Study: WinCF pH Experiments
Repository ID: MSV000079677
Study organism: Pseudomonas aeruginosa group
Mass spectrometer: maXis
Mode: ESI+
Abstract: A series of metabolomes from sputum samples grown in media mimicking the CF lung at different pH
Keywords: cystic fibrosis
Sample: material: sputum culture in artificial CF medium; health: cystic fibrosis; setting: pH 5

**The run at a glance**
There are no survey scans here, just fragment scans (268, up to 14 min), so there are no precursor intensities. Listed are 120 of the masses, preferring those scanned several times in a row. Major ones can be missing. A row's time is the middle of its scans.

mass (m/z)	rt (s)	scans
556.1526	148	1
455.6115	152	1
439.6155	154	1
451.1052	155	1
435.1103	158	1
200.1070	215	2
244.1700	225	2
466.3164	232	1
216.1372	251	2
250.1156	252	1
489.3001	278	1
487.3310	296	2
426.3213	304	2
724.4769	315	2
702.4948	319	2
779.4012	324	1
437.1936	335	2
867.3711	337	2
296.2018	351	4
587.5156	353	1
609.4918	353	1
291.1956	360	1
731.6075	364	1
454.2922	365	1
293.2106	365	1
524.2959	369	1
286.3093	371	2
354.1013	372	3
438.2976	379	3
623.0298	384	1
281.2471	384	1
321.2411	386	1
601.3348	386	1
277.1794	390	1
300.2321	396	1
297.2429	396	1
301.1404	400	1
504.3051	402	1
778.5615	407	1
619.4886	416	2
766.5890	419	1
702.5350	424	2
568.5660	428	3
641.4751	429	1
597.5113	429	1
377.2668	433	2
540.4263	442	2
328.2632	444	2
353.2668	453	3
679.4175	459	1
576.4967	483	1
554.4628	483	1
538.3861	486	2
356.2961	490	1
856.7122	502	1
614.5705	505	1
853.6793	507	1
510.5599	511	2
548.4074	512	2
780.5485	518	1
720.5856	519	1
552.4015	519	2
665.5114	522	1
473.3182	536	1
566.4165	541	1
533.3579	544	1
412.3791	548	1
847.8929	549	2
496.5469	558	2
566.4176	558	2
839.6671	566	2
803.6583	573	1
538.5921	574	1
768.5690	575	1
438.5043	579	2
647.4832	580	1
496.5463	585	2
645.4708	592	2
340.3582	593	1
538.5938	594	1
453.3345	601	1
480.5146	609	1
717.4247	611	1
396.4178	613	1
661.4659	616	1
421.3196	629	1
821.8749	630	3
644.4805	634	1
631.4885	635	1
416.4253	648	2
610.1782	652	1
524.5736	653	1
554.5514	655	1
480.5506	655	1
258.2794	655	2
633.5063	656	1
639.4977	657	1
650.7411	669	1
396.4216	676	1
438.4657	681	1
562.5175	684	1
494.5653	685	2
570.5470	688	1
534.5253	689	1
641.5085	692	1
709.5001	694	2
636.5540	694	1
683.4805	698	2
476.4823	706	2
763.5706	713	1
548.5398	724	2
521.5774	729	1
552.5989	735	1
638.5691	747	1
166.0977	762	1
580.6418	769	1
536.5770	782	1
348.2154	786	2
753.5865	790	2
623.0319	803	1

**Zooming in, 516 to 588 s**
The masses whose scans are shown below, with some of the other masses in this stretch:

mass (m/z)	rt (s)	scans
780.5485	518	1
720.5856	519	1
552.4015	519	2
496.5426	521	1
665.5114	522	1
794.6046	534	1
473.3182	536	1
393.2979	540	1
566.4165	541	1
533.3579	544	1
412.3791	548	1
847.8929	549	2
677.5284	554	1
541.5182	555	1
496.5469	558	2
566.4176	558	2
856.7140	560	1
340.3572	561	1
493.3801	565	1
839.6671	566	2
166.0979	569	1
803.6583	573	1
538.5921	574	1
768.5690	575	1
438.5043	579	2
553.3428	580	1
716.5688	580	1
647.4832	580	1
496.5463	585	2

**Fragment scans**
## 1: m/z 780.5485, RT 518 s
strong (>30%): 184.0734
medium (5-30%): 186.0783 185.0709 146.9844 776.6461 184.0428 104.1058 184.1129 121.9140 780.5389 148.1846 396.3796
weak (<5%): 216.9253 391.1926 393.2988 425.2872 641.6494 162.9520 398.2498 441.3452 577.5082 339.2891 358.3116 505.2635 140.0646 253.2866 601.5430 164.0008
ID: A weak lead: PC 36:5, C44H78NO8P, [M+H]+. This scan alone may not settle the call.
Assigned peaks: m/z 398.2498 C28H32NO+ | m/z 393.2988 C24H41O4+ | m/z 358.3116 C24H40NO+ | m/z 339.2891 C21H39O3+ | m/z 184.1129 C13H14N+ | m/z 184.0734 C5H15NO4P+ | m/z 146.9844 C4H4O4P+

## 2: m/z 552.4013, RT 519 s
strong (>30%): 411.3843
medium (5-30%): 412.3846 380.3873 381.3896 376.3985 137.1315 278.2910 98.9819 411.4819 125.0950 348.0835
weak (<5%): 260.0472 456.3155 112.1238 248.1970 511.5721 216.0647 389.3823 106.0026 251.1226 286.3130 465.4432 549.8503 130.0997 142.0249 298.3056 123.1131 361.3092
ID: Lipid: LPE 23:0 (C28H58NO7P, [M+H]+).
Assigned peaks: m/z 411.3843 C26H51O3+ | m/z 380.3873 C25H50NO+ | m/z 137.1315 C10H17+ | m/z 125.0950 C8H13O+

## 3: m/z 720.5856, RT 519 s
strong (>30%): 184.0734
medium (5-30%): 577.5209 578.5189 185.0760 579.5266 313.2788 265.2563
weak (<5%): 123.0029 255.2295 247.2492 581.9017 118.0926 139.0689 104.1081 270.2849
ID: Likely the lipid PC O-32:0 (C40H82NO7P, [M+H]+).
Assigned peaks: m/z 577.5209 C37H69O4+ | m/z 184.0734 C5H15NO4P+

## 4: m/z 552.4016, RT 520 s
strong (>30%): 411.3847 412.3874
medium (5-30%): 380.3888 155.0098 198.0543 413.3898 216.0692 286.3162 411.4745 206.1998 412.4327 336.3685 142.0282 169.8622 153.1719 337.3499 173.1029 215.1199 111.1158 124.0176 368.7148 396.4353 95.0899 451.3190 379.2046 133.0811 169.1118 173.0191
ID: LPE 23:0, C28H58NO7P, [M+H]+; lysophosphatidylethanolamine by its class-specific fragments.
Assigned peaks: m/z 451.3190 C23H48O6P+ | m/z 411.3847 C26H51O3+ | m/z 380.3888 C25H50NO+ | m/z 155.0098 C3H8O5P+ | m/z 111.1158 C8H15+

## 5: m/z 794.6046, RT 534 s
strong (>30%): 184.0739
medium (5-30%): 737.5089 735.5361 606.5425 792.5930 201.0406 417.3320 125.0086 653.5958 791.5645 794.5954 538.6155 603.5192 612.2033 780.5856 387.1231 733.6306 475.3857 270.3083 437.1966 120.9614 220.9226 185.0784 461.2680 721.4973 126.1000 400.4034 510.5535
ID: Likely the lipid PC O-38:5 (C46H84NO7P, [M+H]+).
Assigned peaks: m/z 780.5856 C45H83NO7P+ | m/z 735.5361 C43H76O7P+ | m/z 653.5958 C41H82O3P+ | m/z 606.5425 C38H72NO4+ | m/z 461.2680 C23H42O7P+ | m/z 184.0739 C5H15NO4P+

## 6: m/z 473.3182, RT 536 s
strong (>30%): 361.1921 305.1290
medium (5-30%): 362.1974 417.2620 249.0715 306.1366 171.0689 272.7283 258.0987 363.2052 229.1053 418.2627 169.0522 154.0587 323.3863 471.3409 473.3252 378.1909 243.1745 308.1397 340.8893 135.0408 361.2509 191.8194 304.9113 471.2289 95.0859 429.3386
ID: C29H46O3P+; most likely C29H45O3P as [M+H]+. No structure assigned. Likely class: Benzene and substituted derivatives. This scan alone may not settle the call.
Structure candidates for C29H45O3P [M+H]+, most likely first: 20% CC(C)(C)c1ccc(OP(C)(=O)Oc2ccc(C(C)(C)C)cc2C(C)(C)C)c(C(C)(C)C)c1 | 11% bis(2,4-ditert-butylphenyl) methyl phosphite, COP(Oc1ccc(C(C)(C)C)cc1C(C)(C)C)Oc1ccc(C(C)(C)C)cc1C(C)(C)C | 9% Cc1cc(C(C)(C)C)c(OP(O)Oc2ccc(C(C)(C)C)cc2C(C)(C)C)c(C(C)(C)C)c1 | 60% something else
Assigned peaks: m/z 361.1921 C21H30O3P+ | m/z 306.1366 C17H23O3P+• | m/z 305.1290 C17H22O3P+ | m/z 95.0859 C7H11+

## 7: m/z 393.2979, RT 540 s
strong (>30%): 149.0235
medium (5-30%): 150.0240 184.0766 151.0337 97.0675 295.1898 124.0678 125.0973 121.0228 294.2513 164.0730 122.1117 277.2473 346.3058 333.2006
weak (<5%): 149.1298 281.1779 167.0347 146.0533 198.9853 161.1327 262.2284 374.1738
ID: Ion formula probably C22H42NaO4+. This scan alone may not settle the call.

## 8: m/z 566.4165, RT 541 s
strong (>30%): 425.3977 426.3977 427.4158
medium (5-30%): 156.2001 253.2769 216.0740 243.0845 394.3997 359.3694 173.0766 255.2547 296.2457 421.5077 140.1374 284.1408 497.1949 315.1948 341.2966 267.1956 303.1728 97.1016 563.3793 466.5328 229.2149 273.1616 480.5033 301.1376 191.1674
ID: [M+H]+ of LPE 24:0, C29H60NO7P (rule-based lipid annotation). The spectrum gives chain length, not branching or attachment site.
Assigned peaks: m/z 427.4158 C27H55O3+ | m/z 425.3977 C27H53O3+ | m/z 315.1948 C13H32O6P+ | m/z 284.1408 C14H23NO3P+ | m/z 273.1616 C14H26O3P+ | m/z 267.1956 C16H27O3+ | m/z 229.2149 C14H29O2+ | m/z 191.1674 C13H21N+• | m/z 97.1016 C7H13+

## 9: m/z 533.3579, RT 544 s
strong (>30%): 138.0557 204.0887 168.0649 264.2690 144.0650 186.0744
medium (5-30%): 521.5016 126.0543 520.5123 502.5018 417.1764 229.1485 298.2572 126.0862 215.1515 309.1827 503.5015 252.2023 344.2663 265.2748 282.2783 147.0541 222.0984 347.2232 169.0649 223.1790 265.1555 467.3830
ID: Ion formula probably C30H49N2O6+.
Assigned peaks: m/z 347.2232 C21H31O4+ | m/z 282.2783 C18H36NO+ | m/z 265.1555 C14H21N2O3+ | m/z 264.2690 C18H34N+ | m/z 223.1790 C13H23N2O+ | m/z 222.0984 C8H16NO6+ | m/z 204.0887 C11H12N2O2+• | m/z 169.0649 C12H9O+ | m/z 168.0649 C8H10NO3+ | m/z 147.0541 C8H7N2O+ | m/z 144.0650 C6H10NO3+ | m/z 138.0557 C7H8NO2+ | m/z 126.0543 C6H8NO2+

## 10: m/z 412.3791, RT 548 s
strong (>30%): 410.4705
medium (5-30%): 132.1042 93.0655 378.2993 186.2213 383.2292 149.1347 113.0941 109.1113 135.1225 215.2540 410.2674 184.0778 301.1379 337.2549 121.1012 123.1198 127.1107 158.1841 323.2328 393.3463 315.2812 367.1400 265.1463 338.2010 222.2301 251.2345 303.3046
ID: Ion formula probably C25H50NO3+. Some main peaks are unassigned, so the spectrum may be mixed.

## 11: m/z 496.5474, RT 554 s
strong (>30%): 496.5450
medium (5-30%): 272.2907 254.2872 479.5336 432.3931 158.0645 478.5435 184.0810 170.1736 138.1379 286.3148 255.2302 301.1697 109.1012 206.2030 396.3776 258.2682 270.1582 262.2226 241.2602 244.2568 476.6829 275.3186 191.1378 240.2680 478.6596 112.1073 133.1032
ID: Ion formula probably C33H70NO+. This scan alone may not settle the call. Some main peaks are unassigned, so the spectrum may be mixed.

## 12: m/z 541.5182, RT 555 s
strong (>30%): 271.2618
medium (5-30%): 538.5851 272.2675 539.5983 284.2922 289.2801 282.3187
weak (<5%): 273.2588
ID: Ion formula probably C34H69O4+.
Assigned peaks: m/z 273.2588 C20H33+ | m/z 271.2618 C17H35O2+

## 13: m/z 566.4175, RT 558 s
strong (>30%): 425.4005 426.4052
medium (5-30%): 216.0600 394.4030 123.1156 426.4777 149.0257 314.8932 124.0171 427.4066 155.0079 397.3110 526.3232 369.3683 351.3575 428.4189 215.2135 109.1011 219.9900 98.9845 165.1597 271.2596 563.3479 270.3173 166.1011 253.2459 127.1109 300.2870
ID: [M+H]+ of LPE 24:0, C29H60NO7P (rule-based lipid annotation).
Assigned peaks: m/z 425.4005 C27H53O3+ | m/z 394.4030 C26H52NO+ | m/z 127.1109 C8H15O+ | m/z 123.1156 C9H15+ | m/z 109.1011 C8H13+ | m/z 98.9845 H4O4P+

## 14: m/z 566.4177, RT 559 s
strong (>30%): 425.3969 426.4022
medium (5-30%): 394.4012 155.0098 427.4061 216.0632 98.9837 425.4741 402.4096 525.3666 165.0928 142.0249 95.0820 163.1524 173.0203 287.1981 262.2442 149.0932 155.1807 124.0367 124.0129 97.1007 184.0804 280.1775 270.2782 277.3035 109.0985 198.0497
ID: Fragments are those of a lysophosphatidylethanolamine. Mass fits LPE 24:0, C29H60NO7P, as [M+H]+. The spectrum gives chain length, not branching or attachment site.
Assigned peaks: m/z 425.3969 C27H53O3+ | m/z 402.4096 C28H52N+ | m/z 270.2782 C17H36NO+ | m/z 216.0632 C5H15NO6P+ | m/z 173.0203 C3H10O6P+ | m/z 155.0098 C3H8O5P+ | m/z 98.9837 H4O4P+ | m/z 97.1007 C7H13+

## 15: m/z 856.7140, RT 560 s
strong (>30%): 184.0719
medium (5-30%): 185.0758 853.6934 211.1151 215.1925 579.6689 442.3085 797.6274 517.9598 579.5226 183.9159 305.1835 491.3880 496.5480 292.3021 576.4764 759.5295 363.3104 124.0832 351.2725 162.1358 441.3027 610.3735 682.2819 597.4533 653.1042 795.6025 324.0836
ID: Lipid: PC O-42:2 (C50H98NO7P, [M+H]+).
Assigned peaks: m/z 576.4764 C32H67NO5P+ | m/z 491.3880 C27H56O5P+ | m/z 184.0719 C5H15NO4P+

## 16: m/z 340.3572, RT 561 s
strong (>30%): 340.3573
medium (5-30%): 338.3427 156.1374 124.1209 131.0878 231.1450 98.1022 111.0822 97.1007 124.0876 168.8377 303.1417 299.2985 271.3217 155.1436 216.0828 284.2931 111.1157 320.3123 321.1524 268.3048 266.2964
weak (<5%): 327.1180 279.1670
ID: Ion formula probably C22H46NO+.

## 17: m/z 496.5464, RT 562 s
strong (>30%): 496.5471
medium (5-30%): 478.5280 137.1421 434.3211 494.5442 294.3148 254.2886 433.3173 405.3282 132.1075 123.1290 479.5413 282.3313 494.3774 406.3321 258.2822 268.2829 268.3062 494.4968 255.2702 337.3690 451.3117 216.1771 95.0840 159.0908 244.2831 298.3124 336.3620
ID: Ion formula probably C33H70NO+. This scan alone may not settle the call. Some main peaks are unassigned, so the spectrum may be mixed.

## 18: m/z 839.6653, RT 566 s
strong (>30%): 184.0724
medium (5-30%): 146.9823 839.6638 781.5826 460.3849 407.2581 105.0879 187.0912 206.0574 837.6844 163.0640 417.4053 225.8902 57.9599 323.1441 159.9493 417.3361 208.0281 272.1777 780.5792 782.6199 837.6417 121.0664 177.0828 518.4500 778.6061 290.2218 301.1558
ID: Likely the lipid PC O-40:5 (C48H88NO7P, [M+NH4]+).
Assigned peaks: m/z 839.6638 C48H92N2O7P+ (precursor) | m/z 781.5826 C44H82N2O7P+ | m/z 778.6061 C46H85NO6P+ | m/z 417.4053 C24H53N2O3+ | m/z 206.0574 C7H13NO4P+ | m/z 184.0724 C5H15NO4P+

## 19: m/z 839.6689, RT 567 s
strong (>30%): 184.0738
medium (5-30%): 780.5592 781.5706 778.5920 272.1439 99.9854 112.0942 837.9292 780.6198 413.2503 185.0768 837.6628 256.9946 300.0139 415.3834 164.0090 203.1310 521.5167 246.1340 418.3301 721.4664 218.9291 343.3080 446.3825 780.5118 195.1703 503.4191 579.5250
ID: Likely the lipid PC O-40:5 (C48H88NO7P, [M+NH4]+). This scan alone may not settle the call.
Assigned peaks: m/z 418.3301 C26H44NO3+ | m/z 272.1439 C20H18N+ | m/z 184.0738 C5H15NO4P+

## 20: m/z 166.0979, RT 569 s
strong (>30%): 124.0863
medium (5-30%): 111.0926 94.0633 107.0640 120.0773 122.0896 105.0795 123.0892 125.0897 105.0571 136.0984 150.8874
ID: Ion formula probably C8H12N3O+.
Structure candidates for C8H11N3O [M+H]+, most likely first: 7% CC(=O)Nc1ccc(C)c(N)n1 (in silico) | 4% CC(=O)Nc1cc(C)cc(N)n1 (in silico) | 4% CC(=O)Nc1nc(N)ccc1C (in silico) | 85% something else
Assigned peaks: m/z 124.0863 C6H10N3+ | m/z 105.0571 C7H7N+•

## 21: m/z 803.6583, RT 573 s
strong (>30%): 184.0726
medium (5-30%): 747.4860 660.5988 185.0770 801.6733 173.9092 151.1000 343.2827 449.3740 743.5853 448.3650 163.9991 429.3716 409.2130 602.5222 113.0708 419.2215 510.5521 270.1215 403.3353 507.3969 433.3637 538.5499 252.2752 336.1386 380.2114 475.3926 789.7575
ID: Ion formula probably C45H92N2O7P+. This scan alone may not settle the call.
Assigned peaks: m/z 475.3926 C27H56O4P+ | m/z 449.3740 C25H54O4P+ | m/z 429.3716 C29H49O2+ | m/z 343.2827 C20H39O4+ | m/z 184.0726 C5H15NO4P+ | m/z 113.0708 C5H9N2O+

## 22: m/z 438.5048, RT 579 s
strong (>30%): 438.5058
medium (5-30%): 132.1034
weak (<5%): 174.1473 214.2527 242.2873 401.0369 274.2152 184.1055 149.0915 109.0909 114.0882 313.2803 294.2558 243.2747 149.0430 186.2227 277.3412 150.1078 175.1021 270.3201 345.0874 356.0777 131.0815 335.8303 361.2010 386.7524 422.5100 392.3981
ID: Ion formula probably C30H64N+. This scan alone may not settle the call.

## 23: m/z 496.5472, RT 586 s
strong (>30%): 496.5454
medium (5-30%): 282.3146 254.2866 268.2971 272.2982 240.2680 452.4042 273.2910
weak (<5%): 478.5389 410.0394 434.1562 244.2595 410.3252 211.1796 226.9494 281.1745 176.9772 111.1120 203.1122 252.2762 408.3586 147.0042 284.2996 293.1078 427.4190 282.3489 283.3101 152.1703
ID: Ion formula probably C33H70NO+. This scan alone may not settle the call.

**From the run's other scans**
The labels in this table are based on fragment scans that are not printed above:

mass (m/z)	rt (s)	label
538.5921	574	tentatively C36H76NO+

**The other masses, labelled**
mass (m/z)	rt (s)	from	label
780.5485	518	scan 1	tentatively PC 36:5, C44H78NO8P [M+H]+
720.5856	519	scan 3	likely PC O-32:0, C40H82NO7P [M+H]+
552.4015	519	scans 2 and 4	LPE 23:0, C28H58NO7P [M+H]+
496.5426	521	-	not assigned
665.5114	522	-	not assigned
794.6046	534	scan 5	likely PC O-38:5, C46H84NO7P [M+H]+
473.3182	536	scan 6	probably C29H45O3P [M+H]+
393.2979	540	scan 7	tentatively C22H42NaO4+
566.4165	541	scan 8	LPE 24:0, C29H60NO7P [M+H]+
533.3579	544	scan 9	tentatively C30H49N2O6+
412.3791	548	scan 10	tentatively C25H50NO3+ (the spectrum may be mixed)
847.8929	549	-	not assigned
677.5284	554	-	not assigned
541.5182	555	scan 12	tentatively C34H69O4+
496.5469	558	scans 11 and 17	tentatively C33H70NO+ (the spectrum may be mixed)
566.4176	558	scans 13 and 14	LPE 24:0, C29H60NO7P [M+H]+
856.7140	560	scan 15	PC O-42:2, C50H98NO7P [M+H]+
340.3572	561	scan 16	tentatively C22H46NO+
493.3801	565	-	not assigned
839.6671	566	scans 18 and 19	likely PC O-40:5, C48H88NO7P [M+NH4]+
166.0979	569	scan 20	tentatively C8H12N3O+
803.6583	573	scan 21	tentatively C45H92N2O7P+
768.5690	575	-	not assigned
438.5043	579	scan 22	tentatively C30H64N+
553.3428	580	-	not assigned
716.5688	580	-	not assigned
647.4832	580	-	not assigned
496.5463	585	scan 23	tentatively C33H70NO+